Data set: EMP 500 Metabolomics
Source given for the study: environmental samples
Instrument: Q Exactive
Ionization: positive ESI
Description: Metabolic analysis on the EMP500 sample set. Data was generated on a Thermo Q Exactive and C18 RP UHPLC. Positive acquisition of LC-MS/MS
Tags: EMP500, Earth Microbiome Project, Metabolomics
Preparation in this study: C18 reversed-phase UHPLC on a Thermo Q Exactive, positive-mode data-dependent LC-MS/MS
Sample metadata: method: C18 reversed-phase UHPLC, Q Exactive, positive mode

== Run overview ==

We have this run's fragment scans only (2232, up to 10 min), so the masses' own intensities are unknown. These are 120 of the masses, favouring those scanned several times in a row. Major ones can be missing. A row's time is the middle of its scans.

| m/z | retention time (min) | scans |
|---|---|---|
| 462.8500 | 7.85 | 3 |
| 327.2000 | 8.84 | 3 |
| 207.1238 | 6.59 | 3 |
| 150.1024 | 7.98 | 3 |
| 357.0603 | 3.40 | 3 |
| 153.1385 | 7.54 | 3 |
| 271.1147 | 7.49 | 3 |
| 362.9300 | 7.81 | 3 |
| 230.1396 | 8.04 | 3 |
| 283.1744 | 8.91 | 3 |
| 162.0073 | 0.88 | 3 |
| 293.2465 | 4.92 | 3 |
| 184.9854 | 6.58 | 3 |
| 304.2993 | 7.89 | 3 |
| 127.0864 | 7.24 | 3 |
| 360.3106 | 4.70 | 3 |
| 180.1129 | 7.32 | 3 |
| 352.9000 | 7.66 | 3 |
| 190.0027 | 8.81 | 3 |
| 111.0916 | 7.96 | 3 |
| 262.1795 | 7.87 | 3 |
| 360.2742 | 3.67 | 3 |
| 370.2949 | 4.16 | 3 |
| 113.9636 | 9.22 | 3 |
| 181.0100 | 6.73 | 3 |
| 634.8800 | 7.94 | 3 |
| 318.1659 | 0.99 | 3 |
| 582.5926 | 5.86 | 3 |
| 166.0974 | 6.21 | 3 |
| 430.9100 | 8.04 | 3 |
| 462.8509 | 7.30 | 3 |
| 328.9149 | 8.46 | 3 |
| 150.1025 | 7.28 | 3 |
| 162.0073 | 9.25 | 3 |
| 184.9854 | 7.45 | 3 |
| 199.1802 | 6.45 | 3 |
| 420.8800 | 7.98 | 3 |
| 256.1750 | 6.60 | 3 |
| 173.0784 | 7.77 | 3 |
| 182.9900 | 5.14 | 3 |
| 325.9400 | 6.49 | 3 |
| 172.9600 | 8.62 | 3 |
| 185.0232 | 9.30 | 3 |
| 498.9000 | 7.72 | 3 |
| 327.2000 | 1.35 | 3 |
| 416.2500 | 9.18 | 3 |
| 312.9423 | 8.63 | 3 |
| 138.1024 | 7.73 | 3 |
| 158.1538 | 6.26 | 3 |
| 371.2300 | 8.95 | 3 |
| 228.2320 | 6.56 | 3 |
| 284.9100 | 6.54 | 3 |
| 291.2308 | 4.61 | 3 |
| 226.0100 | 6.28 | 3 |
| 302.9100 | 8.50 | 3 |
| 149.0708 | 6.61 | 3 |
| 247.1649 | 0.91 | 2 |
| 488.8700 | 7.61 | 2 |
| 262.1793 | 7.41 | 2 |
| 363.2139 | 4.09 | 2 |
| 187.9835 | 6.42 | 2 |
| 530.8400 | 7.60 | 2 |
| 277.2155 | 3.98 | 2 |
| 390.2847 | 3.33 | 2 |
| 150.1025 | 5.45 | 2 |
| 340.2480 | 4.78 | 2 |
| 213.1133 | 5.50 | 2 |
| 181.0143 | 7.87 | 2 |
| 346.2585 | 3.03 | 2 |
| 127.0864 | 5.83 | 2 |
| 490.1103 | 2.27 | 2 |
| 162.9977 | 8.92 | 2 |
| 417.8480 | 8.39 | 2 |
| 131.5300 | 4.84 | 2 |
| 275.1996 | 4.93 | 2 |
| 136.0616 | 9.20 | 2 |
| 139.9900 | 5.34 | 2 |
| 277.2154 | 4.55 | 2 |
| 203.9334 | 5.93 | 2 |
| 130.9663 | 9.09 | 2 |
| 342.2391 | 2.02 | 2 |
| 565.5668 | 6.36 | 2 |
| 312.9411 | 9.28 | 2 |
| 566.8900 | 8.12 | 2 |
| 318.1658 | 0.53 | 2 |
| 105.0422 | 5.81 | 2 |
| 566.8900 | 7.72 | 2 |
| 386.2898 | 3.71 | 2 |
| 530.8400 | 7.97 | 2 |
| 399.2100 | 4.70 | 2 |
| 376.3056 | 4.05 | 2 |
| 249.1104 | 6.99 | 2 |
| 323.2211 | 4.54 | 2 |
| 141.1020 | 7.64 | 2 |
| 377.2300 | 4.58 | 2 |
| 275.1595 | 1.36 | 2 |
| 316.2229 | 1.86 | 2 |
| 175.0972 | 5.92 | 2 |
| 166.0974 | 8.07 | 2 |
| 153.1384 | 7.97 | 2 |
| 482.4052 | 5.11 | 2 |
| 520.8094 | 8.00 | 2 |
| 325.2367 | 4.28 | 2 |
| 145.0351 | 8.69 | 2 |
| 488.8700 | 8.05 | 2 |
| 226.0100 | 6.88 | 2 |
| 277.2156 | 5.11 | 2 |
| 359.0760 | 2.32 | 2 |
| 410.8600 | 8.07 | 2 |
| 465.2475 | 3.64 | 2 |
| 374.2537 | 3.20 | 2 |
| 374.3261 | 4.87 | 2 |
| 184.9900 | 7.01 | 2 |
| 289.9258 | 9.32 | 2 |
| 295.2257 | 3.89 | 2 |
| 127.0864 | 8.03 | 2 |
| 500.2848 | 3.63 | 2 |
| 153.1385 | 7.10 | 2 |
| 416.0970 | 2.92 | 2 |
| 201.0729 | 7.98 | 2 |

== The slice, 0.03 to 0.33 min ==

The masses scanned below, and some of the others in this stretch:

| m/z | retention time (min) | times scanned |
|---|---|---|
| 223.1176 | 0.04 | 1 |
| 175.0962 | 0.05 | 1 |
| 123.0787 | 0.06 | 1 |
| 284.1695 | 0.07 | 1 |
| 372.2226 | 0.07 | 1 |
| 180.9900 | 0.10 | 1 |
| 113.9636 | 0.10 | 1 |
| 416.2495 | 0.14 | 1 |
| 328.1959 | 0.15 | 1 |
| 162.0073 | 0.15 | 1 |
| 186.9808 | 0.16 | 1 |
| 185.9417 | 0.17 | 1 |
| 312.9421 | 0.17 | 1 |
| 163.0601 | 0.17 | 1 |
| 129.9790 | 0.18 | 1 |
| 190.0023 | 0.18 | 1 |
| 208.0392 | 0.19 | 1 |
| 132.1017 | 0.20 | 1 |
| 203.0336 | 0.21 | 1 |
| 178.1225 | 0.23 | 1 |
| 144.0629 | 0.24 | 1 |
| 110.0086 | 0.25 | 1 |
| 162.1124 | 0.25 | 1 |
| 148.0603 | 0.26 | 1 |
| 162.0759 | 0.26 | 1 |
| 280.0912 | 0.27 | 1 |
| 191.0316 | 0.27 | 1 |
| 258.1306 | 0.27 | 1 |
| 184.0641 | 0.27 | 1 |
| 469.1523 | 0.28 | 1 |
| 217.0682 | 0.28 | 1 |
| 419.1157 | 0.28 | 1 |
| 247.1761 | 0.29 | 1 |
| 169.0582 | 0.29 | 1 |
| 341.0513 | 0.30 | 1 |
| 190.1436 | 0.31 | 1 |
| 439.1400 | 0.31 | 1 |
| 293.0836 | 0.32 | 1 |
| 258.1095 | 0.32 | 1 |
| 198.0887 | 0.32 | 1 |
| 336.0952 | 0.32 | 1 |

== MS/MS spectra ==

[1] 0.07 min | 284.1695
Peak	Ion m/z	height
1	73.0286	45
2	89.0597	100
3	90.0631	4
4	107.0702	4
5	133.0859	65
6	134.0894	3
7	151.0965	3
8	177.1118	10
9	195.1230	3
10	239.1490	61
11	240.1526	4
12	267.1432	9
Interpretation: Ion formula C11H26NO7+; adduct and structure open. Confidence 0.96. Likely class: Carboxylic acids and derivatives.
Peak formulas, by exact mass: m/z 73.0286 C3H5O2+; m/z 89.0597 C4H9O2+; m/z 133.0859 C6H13O3+; m/z 177.1118 C8H17O4+; m/z 239.1490 C10H23O6+ loss of CH3NO; m/z 267.1432 C11H23O7+ loss of NH3

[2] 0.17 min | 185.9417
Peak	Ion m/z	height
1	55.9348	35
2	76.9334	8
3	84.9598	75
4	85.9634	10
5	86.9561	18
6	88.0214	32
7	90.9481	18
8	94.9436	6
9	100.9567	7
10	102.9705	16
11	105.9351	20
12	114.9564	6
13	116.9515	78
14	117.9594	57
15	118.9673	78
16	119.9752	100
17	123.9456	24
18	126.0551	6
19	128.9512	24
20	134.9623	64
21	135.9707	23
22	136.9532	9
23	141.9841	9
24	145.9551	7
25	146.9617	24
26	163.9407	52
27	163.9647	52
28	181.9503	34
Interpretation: Likely inorganic or metal-containing ion. Confidence 0.80.

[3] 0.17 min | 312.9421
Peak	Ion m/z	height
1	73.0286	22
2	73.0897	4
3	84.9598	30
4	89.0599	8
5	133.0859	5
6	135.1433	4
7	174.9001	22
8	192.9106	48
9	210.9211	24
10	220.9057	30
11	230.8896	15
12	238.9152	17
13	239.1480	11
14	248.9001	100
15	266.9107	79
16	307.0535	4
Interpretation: Likely inorganic or metal-containing ion. Confidence 0.80.

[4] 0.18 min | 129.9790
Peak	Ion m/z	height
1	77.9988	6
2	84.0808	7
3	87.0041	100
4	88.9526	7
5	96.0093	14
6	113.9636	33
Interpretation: Likely nickel adduct ion: NiC3H6NO+. A better scan would help confirm this. Confidence 0.89.

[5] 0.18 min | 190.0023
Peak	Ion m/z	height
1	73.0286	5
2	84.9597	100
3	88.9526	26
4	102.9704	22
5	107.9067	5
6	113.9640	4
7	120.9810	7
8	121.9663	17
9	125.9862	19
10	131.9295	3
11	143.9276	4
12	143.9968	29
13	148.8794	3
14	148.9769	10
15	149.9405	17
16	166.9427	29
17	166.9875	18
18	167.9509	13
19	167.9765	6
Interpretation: Likely inorganic or metal-containing ion. Confidence 0.80.

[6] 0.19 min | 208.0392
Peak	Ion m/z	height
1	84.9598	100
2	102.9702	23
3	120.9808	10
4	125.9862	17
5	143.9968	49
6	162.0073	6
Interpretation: Likely calcium adduct ion: CaC7H10N3O2+. Confidence 0.80.

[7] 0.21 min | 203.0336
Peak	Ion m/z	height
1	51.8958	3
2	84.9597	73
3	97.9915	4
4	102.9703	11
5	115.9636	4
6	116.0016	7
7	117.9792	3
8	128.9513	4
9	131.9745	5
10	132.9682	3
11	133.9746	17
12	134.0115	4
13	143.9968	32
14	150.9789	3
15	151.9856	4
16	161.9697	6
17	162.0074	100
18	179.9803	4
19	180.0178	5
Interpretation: Likely calcium adduct ion: CaC5H11N2O4+. Confidence 0.66.

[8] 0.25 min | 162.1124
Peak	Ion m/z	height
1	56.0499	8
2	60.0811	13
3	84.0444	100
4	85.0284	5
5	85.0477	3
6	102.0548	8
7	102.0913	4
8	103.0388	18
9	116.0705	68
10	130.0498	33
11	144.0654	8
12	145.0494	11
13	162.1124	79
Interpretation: Ion formula C7H16NO3+; adduct and structure open. Confidence 1.00.
Peak formulas, by exact mass: m/z 56.0499 C3H6N+; m/z 60.0811 C3H10N+; m/z 84.0444 C4H6NO+; m/z 85.0284 C4H5O2+; m/z 102.0548 C4H8NO2+ loss of C3H8O; m/z 102.0913 C5H12NO+ loss of C2H4O2; m/z 103.0388 C4H7O3+ loss of C3H9N; m/z 116.0705 C5H10NO2+ loss of C2H6O; m/z 162.1124 C7H16NO3+ (precursor)

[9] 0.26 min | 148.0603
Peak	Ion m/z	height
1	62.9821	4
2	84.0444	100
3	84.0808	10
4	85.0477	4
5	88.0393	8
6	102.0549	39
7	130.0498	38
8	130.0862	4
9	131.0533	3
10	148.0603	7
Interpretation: C5H9NO4, seen as [M+H]+. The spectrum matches glutamic acid, NC(CCC(=O)O)C(=O)O (MSI level 2).
Peak formulas, by exact mass: m/z 84.0444 C4H6NO+ loss of CH2O2 + H2O; m/z 102.0549 C4H8NO2+ loss of CH2O2; m/z 130.0498 C5H8NO3+ loss of H2O; m/z 148.0603 C5H10NO4+ (precursor)

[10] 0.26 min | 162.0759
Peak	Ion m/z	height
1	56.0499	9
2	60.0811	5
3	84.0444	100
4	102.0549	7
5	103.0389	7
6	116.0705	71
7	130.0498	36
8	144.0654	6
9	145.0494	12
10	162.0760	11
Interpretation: [M+H]+, C6H11NO4, COC(=O)CCC(N)C(=O)O, Glutamic acid gamma methyl ester [level 2].
Peak formulas, by exact mass: m/z 56.0499 C3H6N+; m/z 84.0444 C4H6NO+ loss of C2H6O3; m/z 102.0549 C4H8NO2+ from *CCC(N)C(=O)O; m/z 103.0389 C4H7O3+ loss of C2H5NO; m/z 116.0705 C5H10NO2+ loss of CH2O2; m/z 130.0498 C5H8NO3+ loss of CH4O; m/z 144.0654 C6H10NO3+ loss of H2O; m/z 145.0494 C6H9O4+ loss of NH3; m/z 162.0760 C6H12NO4+ (precursor)

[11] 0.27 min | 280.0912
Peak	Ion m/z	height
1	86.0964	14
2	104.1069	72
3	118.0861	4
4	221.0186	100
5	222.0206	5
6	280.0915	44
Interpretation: C8H20NO6P, seen as [M+Na]+; assigned to Glycero-3-phosphocholine, C[N+](C)(C)CCOP(=O)([O-])OCC(O)CO. Confidence 0.98.
Peak formulas, by exact mass: m/z 86.0964 C5H12N+; m/z 104.1069 C5H14NO+ choline; m/z 221.0186 C5H11NaO6P+ from *CCOP(=O)([O-])OCC(O)CO; m/z 280.0915 C8H20NNaO6P+ (precursor)
Chance of each structure for C8H20NO6P [M+Na]+: 0.98 Glycero-3-phosphocholine, C[N+](C)(C)CCOP(=O)([O-])OCC(O)CO; 0.02 something else

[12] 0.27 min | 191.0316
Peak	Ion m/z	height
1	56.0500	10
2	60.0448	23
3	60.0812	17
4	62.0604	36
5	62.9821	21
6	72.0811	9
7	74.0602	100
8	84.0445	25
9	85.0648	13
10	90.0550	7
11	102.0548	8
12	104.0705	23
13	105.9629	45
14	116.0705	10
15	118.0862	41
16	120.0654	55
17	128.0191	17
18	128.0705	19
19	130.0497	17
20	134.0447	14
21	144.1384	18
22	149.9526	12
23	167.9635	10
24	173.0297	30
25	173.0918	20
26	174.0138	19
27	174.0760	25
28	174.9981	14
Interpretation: Fragments with one fitting formula: 102.0548 C4H8NO2+, 84.0445 C4H6NO+, 74.0602 C3H8NO+, 62.0604 C2H8NO+, 60.0448 C2H6NO+, 56.0500 C3H6N+. Possible markers: 84.0445 (glutamate or glutamine fragment).

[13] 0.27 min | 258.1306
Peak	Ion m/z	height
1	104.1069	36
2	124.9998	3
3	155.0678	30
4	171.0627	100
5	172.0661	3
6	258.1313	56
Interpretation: Ion formula probably C10H21NNaO5+. Another ion of the same compound would help confirm this. Confidence 0.59.
Peak formulas, by exact mass: m/z 104.1069 C5H14NO+; m/z 155.0678 C6H12NaO3+; m/z 171.0627 C6H12NaO4+ loss of C4H9NO; m/z 258.1313 C10H21NNaO5+ (precursor)

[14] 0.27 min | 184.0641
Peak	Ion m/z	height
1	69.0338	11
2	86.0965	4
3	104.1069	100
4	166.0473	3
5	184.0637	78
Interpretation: [M+H]+ of C5H13NO4S, probably choline sulfate, C[N+](C)(C)CCOS(=O)(=O)[O-]. Confidence 0.71. Likely class: Organic sulfuric acids and derivatives.
Peak formulas, by exact mass: m/z 69.0338 C4H5O+; m/z 104.1069 C5H14NO+ choline; m/z 184.0637 C5H14NO4S+ (precursor)
Chance of each structure for C5H13NO4S [M+H]+: 0.71 choline sulfate, C[N+](C)(C)CCOS(=O)(=O)[O-]; 0.29 something else

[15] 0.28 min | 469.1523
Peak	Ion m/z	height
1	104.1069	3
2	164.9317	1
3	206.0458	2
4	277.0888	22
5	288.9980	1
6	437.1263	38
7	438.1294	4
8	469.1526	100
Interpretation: Neutral losses: CH4O to 437.1263. Fragments with one fitting formula: 104.1069 C5H14NO+.

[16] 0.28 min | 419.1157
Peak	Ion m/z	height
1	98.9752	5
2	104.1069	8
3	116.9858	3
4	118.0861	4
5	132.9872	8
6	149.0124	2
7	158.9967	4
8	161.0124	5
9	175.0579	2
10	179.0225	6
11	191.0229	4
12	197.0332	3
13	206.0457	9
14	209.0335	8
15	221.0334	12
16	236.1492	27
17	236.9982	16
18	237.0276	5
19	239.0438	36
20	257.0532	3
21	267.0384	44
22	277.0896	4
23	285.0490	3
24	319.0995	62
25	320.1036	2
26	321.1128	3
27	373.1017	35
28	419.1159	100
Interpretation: Likely metal adduct ion. Confidence 0.57.

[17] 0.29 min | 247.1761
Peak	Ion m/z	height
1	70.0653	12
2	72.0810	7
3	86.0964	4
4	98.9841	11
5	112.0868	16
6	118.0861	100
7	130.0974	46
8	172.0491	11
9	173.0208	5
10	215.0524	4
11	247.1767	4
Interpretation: Candidate ion formulas, none certain: C10H23N4O3+ 0.28. Fragments with one fitting formula: 118.0861 C5H12NO2+, 72.0810 C4H10N+, 70.0653 C4H8N+.

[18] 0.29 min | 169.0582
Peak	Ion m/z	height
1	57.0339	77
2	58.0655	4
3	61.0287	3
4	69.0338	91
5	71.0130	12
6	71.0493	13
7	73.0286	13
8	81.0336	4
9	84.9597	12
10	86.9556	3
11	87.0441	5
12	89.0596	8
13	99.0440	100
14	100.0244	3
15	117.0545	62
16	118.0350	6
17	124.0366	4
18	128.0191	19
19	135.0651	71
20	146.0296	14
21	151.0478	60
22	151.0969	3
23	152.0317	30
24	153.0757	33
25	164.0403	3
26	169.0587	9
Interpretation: [M+Na]+ of C5H10N2O3; best candidate, uncertain: Glutamine, NC(=O)CCC(N)C(=O)O. Confidence 0.66. Likely class: Carboxylic acids and derivatives. A better scan would help confirm this.
Peak formulas, by exact mass: m/z 57.0339 C3H5O+; m/z 69.0338 C4H5O+; m/z 71.0130 C3H3O2+ loss of C2H7N2NaO; m/z 71.0493 C4H7O+ loss of CH3N2NaO2; m/z 73.0286 C3H5O2+ loss of C2H5N2NaO; m/z 81.0336 C5H5O+; m/z 87.0441 C4H7O2+ loss of CH3N2NaO; m/z 89.0596 C4H9O2+ loss of CHN2NaO; m/z 99.0440 C5H7O2+ loss of H3N2NaO; m/z 117.0545 C5H9O3+ loss of HN2Na; m/z 151.0478 C5H8N2NaO2+ loss of H2O; m/z 152.0317 C5H7NNaO3+ loss of NH3; m/z 169.0587 C5H10N2NaO3+ (precursor)
Chance of each structure for C5H10N2O3 [M+Na]+: 0.66 Glutamine, NC(=O)CCC(N)C(=O)O; 0.03 Isoglutamine, NC(=O)C(N)CCC(=O)O; 0.31 something else

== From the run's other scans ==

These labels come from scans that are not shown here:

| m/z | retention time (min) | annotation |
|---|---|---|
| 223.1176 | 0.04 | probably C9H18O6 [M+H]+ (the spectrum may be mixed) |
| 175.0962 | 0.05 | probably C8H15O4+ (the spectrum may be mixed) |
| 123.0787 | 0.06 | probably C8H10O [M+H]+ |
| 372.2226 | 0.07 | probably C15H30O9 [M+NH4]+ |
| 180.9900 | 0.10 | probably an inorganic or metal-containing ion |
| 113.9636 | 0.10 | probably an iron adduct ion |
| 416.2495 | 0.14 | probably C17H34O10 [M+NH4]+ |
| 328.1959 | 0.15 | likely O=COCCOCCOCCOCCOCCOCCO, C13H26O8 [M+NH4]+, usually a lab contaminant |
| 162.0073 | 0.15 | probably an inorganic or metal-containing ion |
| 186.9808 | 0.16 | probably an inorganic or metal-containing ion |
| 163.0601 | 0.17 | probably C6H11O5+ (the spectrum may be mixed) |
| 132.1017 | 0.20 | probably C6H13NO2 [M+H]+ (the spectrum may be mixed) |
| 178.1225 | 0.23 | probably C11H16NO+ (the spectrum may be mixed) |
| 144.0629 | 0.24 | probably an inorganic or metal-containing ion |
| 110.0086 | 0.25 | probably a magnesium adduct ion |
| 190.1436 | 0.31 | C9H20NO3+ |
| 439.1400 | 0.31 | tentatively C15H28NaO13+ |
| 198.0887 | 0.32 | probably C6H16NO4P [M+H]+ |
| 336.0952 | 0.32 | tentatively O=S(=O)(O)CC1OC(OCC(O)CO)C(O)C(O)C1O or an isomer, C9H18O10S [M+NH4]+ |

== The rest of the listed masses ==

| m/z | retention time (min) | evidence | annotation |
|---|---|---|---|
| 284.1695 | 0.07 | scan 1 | C11H26NO7+ |
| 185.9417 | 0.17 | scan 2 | probably an inorganic or metal-containing ion |
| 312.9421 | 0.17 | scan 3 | probably an inorganic or metal-containing ion |
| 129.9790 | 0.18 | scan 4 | probably a nickel adduct ion |
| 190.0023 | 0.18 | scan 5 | probably an inorganic or metal-containing ion |
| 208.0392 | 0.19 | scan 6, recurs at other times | probably a calcium adduct ion (perhaps background, or a peak's tail) |
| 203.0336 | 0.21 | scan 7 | probably a calcium adduct ion |
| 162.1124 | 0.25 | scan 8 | C7H16NO3+ |
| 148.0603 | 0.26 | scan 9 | putatively glutamic acid, C5H9NO4 [M+H]+ |
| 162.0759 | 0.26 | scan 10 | putatively Glutamic acid gamma methyl ester, C6H11NO4 [M+H]+ |
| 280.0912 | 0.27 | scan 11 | Glycero-3-phosphocholine, C8H20NO6P [M+Na]+ |
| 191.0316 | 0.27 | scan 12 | unlabelled |
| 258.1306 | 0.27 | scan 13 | tentatively C10H21NNaO5+ |
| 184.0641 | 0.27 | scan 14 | likely choline sulfate, C5H13NO4S [M+H]+ |
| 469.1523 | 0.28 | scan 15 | unlabelled |
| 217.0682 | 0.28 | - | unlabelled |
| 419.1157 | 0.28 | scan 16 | probably a metal adduct ion |
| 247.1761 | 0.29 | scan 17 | unlabelled |
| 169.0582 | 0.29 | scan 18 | tentatively Glutamine, C5H10N2O3 [M+Na]+ |
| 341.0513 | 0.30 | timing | probably [M+Na]+ of the molecule that gives 336.0952 (tentatively O=S(=O)(O)CC1OC(OCC(O)CO)C(O)C(O)C1O or an isomer) |
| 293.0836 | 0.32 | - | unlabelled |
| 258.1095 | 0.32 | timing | probably [M+H]+ of the molecule that gives 280.0912 (Glycero-3-phosphocholine) |

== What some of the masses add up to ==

- At 0.27 min, 2 masses probably come from one molecule, Glycero-3-phosphocholine (C8H20NO6P): 280.0912 [M+Na]+ and 258.1095 [M+H]+.
- At 0.32 min, 2 masses probably come from one molecule, tentatively O=S(=O)(O)CC1OC(OCC(O)CO)C(O)C(O)C1O or an isomer (C9H18O10S): 336.0952 [M+NH4]+ and 341.0513 [M+Na]+.